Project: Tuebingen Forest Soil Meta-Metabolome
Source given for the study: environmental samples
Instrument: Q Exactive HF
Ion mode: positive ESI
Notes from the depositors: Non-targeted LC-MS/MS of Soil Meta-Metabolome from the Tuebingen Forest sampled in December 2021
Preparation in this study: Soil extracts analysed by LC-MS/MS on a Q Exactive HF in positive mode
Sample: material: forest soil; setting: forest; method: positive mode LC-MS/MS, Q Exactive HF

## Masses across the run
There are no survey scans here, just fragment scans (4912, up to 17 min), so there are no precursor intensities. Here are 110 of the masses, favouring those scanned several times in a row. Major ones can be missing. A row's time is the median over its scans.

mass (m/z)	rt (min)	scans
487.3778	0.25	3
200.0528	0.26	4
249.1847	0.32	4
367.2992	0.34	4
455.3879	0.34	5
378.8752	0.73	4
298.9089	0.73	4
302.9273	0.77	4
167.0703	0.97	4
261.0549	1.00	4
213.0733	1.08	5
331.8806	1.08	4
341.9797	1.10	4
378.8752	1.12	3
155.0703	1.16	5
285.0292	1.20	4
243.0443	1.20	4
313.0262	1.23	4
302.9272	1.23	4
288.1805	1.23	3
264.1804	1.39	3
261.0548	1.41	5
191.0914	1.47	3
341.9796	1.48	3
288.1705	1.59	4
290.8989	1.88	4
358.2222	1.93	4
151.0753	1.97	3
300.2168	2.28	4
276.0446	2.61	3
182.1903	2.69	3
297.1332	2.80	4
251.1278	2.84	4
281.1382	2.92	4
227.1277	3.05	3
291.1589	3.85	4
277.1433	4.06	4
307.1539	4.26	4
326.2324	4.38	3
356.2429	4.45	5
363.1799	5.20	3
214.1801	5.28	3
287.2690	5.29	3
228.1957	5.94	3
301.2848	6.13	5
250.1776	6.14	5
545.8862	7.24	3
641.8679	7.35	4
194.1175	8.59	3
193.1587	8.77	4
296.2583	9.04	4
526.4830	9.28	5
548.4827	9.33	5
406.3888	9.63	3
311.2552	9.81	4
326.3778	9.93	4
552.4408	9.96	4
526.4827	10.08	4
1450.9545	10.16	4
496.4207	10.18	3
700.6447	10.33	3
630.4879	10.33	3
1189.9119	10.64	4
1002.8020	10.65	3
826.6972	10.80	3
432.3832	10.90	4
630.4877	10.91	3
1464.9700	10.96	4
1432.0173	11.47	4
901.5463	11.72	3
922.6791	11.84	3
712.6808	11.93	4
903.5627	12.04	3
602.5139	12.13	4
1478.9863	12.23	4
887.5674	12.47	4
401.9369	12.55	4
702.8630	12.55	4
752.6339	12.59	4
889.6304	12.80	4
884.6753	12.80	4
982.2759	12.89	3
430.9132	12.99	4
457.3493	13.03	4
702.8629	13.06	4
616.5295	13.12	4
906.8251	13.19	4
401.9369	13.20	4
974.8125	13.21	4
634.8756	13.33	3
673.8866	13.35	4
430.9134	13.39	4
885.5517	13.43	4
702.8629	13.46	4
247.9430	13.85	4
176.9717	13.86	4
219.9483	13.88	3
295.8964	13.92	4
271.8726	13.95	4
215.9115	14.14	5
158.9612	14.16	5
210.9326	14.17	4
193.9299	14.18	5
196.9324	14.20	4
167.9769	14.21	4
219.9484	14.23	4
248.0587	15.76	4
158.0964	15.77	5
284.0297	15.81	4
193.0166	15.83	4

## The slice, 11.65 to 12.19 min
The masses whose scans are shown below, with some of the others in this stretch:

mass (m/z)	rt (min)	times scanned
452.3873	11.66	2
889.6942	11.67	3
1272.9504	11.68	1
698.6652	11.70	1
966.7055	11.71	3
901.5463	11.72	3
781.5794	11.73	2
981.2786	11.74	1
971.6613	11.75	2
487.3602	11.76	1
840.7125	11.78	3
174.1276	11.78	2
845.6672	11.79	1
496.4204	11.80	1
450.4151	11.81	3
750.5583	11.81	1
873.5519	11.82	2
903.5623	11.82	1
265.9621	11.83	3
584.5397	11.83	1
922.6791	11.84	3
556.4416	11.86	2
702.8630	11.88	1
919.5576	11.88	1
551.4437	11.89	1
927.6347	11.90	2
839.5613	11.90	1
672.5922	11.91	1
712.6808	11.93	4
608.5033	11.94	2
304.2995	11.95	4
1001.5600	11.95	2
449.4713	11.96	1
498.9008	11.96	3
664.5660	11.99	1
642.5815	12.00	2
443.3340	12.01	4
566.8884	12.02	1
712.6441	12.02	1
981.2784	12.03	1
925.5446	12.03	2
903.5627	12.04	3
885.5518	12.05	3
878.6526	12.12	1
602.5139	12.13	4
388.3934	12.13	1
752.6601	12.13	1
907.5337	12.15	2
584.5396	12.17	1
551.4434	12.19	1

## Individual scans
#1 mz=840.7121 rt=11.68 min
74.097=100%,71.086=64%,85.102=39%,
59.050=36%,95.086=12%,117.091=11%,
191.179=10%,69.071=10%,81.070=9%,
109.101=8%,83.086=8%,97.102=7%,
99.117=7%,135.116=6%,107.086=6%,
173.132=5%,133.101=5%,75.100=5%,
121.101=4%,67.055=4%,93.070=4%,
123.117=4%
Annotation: Tentative composition C46H98NO11+. This spectrum alone may not be enough to confirm it. Confidence 0.53.
Assigned peaks: 59.050 C3H7O+; 67.055 C5H7+; 69.071 C5H9+; 71.086 C5H11+; 81.070 C6H9+; 83.086 C6H11+; 85.102 C6H13+; 93.070 C7H9+; 95.086 C7H11+; 97.102 C7H13+; 99.117 C7H15+; 107.086 C8H11+; 109.101 C8H13+; 117.091 C6H13O2+; 123.117 C9H15+; 135.116 C10H15+; 173.132 C13H17+; 191.179 C14H23+

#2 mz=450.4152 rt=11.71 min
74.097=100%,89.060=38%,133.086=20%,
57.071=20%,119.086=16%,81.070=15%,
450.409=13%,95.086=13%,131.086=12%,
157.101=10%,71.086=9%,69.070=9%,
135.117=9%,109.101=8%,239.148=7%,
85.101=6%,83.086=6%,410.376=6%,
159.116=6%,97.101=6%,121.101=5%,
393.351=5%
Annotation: Small ions: 135.117 C10H15+, 131.086 C10H11+, 119.086 C9H11+, 109.101 C8H13+, 97.101 C7H13+, 95.086 C7H11+, 89.060 C4H9O2+, 85.101 C6H13+, 83.086 C6H11+, 81.070 C6H9+, 74.097 C4H12N+, 71.086 C5H11+, 69.070 C5H9+. Possible markers: 89.060 (polyethylene glycol unit).

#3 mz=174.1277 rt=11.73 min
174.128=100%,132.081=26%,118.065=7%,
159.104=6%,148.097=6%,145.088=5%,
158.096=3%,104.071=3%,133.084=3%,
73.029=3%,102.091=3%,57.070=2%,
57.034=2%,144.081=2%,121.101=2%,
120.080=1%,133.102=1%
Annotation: Likely 2,2,4-Trimethyl-1,2-dihydroquinoline, CC1=CC(C)(C)Nc2ccccc21 (C12H15N, [M+H]+). Confidence 0.73. Likely class: Quinolines and derivatives.
Ranked candidates for C12H15N [M+H]+: 73% 2,2,4-Trimethyl-1,2-dihydroquinoline, CC1=CC(C)(C)Nc2ccccc21; 27% other
Assigned peaks: 57.070 C4H9+; 118.065 C8H8N+; 120.080 C8H10N+; 132.081 C9H10N+; 144.081 C10H10N+; 145.088 C10H11N+•; 158.096 C11H12N+; 159.104 C11H13N+•; 174.128 precursor

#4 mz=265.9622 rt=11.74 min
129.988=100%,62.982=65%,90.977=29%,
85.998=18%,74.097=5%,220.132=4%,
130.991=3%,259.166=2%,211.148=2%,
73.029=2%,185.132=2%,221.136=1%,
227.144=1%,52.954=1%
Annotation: Likely inorganic or metal-containing ion. Confidence 0.80.

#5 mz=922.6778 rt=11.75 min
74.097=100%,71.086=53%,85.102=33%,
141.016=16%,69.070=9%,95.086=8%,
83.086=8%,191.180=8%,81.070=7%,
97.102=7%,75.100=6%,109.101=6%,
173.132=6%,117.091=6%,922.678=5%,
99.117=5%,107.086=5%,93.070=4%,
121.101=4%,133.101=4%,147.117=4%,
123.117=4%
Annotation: Small ions: 117.091 C6H13O2+, 109.101 C8H13+, 97.102 C7H13+, 95.086 C7H11+, 85.102 C6H13+, 83.086 C6H11+, 81.070 C6H9+, 74.097 C4H12N+, 71.086 C5H11+, 69.070 C5H9+.

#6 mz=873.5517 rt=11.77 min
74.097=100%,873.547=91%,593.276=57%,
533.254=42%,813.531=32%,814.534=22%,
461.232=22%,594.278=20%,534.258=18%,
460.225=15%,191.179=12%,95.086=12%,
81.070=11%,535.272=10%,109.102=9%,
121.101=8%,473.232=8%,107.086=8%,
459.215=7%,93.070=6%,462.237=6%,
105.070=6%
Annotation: Small ions: 109.102 C8H13+, 107.086 C8H11+, 105.070 C8H9+, 95.086 C7H11+, 93.070 C7H9+, 81.070 C6H9+, 74.097 C4H12N+.

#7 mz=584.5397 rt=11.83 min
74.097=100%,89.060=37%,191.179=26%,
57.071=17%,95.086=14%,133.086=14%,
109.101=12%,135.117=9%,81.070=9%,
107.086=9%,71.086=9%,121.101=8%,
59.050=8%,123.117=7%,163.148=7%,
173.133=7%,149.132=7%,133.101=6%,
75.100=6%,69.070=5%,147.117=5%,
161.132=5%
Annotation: Small ions: 173.133 C13H17+, 135.117 C10H15+, 123.117 C9H15+, 109.101 C8H13+, 107.086 C8H11+, 95.086 C7H11+, 89.060 C4H9O2+, 81.070 C6H9+, 74.097 C4H12N+, 71.086 C5H11+, 69.070 C5H9+. Possible markers: 89.060 (polyethylene glycol unit).

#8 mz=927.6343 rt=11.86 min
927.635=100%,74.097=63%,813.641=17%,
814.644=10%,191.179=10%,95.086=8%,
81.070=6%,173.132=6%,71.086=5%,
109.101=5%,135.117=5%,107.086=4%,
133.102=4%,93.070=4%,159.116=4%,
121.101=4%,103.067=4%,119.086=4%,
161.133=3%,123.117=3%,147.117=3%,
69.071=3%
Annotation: Small ions: 161.133 C12H17+, 135.117 C10H15+, 123.117 C9H15+, 119.086 C9H11+, 109.101 C8H13+, 107.086 C8H11+, 95.086 C7H11+, 93.070 C7H9+, 81.070 C6H9+, 74.097 C4H12N+, 71.086 C5H11+.

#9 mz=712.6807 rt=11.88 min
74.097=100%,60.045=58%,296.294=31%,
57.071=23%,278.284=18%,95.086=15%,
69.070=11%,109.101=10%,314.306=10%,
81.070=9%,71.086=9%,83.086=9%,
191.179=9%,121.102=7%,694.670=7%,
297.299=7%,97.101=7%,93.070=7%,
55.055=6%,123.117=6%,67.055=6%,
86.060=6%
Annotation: Likely the lipid Cer 44:0;O4 (C44H89NO5, [M+H]+). Confidence 0.90.
Assigned peaks: 55.055 C4H7+; 57.071 C4H9+; 60.045 C2H6NO+; 67.055 C5H7+; 69.070 C5H9+; 71.086 C5H11+; 74.097 C4H12N+; 81.070 C6H9+; 83.086 C6H11+; 86.060 C4H8NO+; 93.070 C7H9+; 95.086 C7H11+; 97.101 C7H13+; 109.101 C8H13+; 123.117 C9H15+; 191.179 C14H23+; 278.284 C19H36N+; 296.294 C19H38NO+; 314.306 C19H40NO2+; 694.670 C44H88NO4+

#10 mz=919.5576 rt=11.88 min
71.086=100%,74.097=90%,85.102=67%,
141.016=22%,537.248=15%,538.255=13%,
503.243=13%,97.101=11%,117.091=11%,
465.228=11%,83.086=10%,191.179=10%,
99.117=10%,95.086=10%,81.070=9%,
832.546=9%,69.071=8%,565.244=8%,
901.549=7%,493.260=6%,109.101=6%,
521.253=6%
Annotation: Small ions: 117.091 C6H13O2+, 109.101 C8H13+, 99.117 C7H15+, 97.101 C7H13+, 95.086 C7H11+, 85.102 C6H13+, 83.086 C6H11+, 81.070 C6H9+, 74.097 C4H12N+, 71.086 C5H11+.

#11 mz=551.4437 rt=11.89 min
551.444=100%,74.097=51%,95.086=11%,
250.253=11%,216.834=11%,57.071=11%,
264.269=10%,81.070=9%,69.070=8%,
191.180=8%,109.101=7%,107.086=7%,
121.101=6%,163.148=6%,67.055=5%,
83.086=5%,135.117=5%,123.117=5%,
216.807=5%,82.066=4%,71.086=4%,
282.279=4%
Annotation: Small ions: 163.148 C12H19+, 135.117 C10H15+, 123.117 C9H15+, 109.101 C8H13+, 107.086 C8H11+, 95.086 C7H11+, 82.066 C5H8N+, 81.070 C6H9+, 74.097 C4H12N+, 71.086 C5H11+, 69.070 C5H9+, 67.055 C5H7+.

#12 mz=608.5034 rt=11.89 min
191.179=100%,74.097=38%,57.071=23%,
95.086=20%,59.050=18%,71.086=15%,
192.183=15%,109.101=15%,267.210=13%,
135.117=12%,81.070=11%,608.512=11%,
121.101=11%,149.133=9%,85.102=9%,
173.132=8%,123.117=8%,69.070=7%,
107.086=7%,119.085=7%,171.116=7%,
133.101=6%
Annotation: Ion formula C40H66NO3+; adduct and structure open. Confidence 0.93.
Assigned peaks: 57.071 C4H9+; 59.050 C3H7O+; 69.070 C5H9+; 71.086 C5H11+; 81.070 C6H9+; 85.102 C6H13+; 95.086 C7H11+; 107.086 C8H11+; 109.101 C8H13+; 119.085 C9H11+; 123.117 C9H15+; 135.117 C10H15+; 149.133 C11H17+; 171.116 C13H15+; 191.179 C14H23+; 608.512 precursor

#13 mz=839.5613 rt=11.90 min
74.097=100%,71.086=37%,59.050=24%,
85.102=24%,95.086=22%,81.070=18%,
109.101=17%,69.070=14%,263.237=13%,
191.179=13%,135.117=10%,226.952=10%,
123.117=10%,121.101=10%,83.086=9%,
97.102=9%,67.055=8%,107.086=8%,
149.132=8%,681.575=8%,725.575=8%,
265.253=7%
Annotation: Small ions: 135.117 C10H15+, 123.117 C9H15+, 109.101 C8H13+, 107.086 C8H11+, 97.102 C7H13+, 95.086 C7H11+, 85.102 C6H13+, 83.086 C6H11+, 81.070 C6H9+, 74.097 C4H12N+, 71.086 C5H11+, 69.070 C5H9+.

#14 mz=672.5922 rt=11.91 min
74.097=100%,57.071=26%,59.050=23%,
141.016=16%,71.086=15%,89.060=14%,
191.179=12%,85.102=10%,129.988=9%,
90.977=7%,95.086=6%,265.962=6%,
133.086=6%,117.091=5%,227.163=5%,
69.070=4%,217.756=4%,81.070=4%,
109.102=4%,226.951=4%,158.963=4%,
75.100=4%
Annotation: Ion formula C43H78NO4+; adduct and structure open. Confidence 0.93.
Assigned peaks: 57.071 C4H9+; 59.050 C3H7O+; 69.070 C5H9+; 71.086 C5H11+; 81.070 C6H9+; 85.102 C6H13+; 95.086 C7H11+; 109.102 C8H13+; 117.091 C6H13O2+; 191.179 C14H23+

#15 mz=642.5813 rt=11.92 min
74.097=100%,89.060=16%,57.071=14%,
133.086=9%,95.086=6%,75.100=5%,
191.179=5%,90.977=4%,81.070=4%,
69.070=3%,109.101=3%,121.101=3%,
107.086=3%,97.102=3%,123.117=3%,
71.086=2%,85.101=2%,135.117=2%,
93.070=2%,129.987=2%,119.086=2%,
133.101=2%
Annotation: Ion formula C42H76NO3+; adduct and structure open. Confidence 0.98.
Assigned peaks: 57.071 C4H9+; 95.086 C7H11+; 191.179 C14H23+

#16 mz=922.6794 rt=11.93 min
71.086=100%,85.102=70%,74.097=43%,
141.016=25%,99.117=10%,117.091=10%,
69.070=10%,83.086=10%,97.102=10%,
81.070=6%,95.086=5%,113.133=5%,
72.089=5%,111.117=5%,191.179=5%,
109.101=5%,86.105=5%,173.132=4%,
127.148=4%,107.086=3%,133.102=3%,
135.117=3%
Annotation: Small ions: 117.091 C6H13O2+, 113.133 C8H17+, 99.117 C7H15+, 97.102 C7H13+, 95.086 C7H11+, 85.102 C6H13+, 83.086 C6H11+, 81.070 C6H9+, 74.097 C4H12N+, 71.086 C5H11+, 69.070 C5H9+.

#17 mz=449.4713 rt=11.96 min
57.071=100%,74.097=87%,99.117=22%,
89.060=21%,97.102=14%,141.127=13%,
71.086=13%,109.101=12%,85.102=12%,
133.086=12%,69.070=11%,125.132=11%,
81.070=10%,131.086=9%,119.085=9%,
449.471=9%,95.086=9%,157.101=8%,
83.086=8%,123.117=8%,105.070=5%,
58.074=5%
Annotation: Small ions: 157.101 C12H13+, 141.127 C9H17O+, 131.086 C10H11+, 125.132 C9H17+, 123.117 C9H15+, 119.085 C9H11+, 109.101 C8H13+, 105.070 C8H9+, 99.117 C7H15+, 97.102 C7H13+, 95.086 C7H11+, 89.060 C4H9O2+, 85.102 C6H13+, 83.086 C6H11+, 81.070 C6H9+, 74.097 C4H12N+, 71.086 C5H11+. Possible markers: 89.060 (polyethylene glycol unit).

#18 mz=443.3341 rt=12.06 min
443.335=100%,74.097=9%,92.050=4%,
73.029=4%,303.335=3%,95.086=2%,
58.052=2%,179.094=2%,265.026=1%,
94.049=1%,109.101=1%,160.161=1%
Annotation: Ion formula C23H48NaO6+; adduct and structure open. This ion alone may not settle the call.

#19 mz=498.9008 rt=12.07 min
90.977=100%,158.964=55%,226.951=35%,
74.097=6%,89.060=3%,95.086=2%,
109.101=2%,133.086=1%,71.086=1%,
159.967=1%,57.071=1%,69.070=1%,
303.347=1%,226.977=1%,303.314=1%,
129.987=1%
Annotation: Likely salt cluster ion. Confidence 0.96.

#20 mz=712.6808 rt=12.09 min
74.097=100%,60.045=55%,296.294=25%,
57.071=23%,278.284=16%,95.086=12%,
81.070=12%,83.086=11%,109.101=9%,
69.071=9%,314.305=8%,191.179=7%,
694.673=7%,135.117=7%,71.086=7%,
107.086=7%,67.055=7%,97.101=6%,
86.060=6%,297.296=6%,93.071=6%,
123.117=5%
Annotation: [M+H]+ of Cer 44:0;O4, C44H89NO5. Confidence 0.90.
Assigned peaks: 57.071 C4H9+; 60.045 C2H6NO+; 67.055 C5H7+; 69.071 C5H9+; 71.086 C5H11+; 74.097 C4H12N+; 81.070 C6H9+; 83.086 C6H11+; 86.060 C4H8NO+; 93.071 C7H9+; 95.086 C7H11+; 97.101 C7H13+; 107.086 C8H11+; 109.101 C8H13+; 123.117 C9H15+; 135.117 C10H15+; 191.179 C14H23+; 278.284 C19H36N+; 694.673 C44H88NO4+

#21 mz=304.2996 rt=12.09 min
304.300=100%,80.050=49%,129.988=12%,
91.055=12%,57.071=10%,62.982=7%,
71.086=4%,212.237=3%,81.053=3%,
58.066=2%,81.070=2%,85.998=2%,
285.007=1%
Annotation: [M]+ of C21H38N: Cetylpyridinium, CCCCCCCCCCCCCCCC[n+]1ccccc1, or an isomer much like it. Confidence 0.93. Likely class: Pyridines and derivatives.
Assigned peaks: 57.071 C4H9+; 58.066 C3H8N+; 71.086 C5H11+; 80.050 C5H6N+; 91.055 C7H7+; 212.237 C14H30N+; 304.300 precursor

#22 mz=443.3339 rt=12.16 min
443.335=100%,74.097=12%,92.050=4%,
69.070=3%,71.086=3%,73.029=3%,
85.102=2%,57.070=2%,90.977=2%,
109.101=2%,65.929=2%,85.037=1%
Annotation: Ion formula C23H48NaO6+; adduct and structure open. This ion alone may not settle the call.

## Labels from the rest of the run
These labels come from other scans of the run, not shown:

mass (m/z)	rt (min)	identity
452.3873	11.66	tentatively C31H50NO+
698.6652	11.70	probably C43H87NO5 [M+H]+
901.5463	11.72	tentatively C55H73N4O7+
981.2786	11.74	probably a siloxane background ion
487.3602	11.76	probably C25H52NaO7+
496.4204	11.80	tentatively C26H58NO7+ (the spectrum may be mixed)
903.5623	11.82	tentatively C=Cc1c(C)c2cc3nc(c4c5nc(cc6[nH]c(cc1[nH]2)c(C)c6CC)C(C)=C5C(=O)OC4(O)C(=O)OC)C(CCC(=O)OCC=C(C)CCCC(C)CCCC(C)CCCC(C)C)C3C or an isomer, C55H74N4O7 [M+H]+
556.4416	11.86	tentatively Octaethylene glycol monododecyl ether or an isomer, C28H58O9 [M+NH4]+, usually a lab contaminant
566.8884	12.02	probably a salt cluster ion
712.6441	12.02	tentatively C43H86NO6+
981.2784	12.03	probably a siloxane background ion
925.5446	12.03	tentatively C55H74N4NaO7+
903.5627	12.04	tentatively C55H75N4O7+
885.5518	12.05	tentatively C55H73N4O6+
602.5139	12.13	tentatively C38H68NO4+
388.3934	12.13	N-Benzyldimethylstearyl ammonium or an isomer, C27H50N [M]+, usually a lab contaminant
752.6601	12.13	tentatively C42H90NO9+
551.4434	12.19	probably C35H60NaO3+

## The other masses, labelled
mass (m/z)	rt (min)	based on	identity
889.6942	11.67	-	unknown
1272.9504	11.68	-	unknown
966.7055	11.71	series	likely a PEG-type polymer or detergent, in a series 44.026 Da apart in neutral mass
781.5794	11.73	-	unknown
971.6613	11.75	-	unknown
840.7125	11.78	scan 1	tentatively C46H98NO11+, in a PEG-type series, so probably a contaminant
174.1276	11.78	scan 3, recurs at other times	likely 2,2,4-Trimethyl-1,2-dihydroquinoline, C12H15N [M+H]+, usually a lab contaminant (perhaps background, or a peak's tail)
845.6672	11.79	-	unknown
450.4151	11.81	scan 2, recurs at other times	unknown (perhaps background, or a peak's tail)
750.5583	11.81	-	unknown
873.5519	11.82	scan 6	unknown
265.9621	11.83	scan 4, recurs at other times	probably an inorganic or metal-containing ion (perhaps background, or a peak's tail)
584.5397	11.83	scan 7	unknown
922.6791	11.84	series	likely a PEG-type polymer or detergent, in a series 44.026 Da apart in neutral mass
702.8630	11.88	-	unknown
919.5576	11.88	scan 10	unknown
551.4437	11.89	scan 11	unknown
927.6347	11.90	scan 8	unknown
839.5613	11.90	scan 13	unknown
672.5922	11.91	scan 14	C43H78NO4+
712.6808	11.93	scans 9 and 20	likely Cer 44:0;O4, C44H89NO5 [M+H]+
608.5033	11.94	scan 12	C40H66NO3+
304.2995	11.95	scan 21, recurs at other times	Cetylpyridinium or an isomer, C21H38N [M]+, usually a lab contaminant (perhaps background, or a peak's tail)
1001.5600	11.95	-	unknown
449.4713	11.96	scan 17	unknown
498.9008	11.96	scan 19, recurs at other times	probably a salt cluster ion (perhaps background, or a peak's tail)
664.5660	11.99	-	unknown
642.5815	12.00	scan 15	C42H76NO3+
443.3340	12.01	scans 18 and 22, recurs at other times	probably C23H48NaO6+ (perhaps background, or a peak's tail)
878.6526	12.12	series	likely a PEG-type polymer or detergent, in a series 44.026 Da apart in neutral mass
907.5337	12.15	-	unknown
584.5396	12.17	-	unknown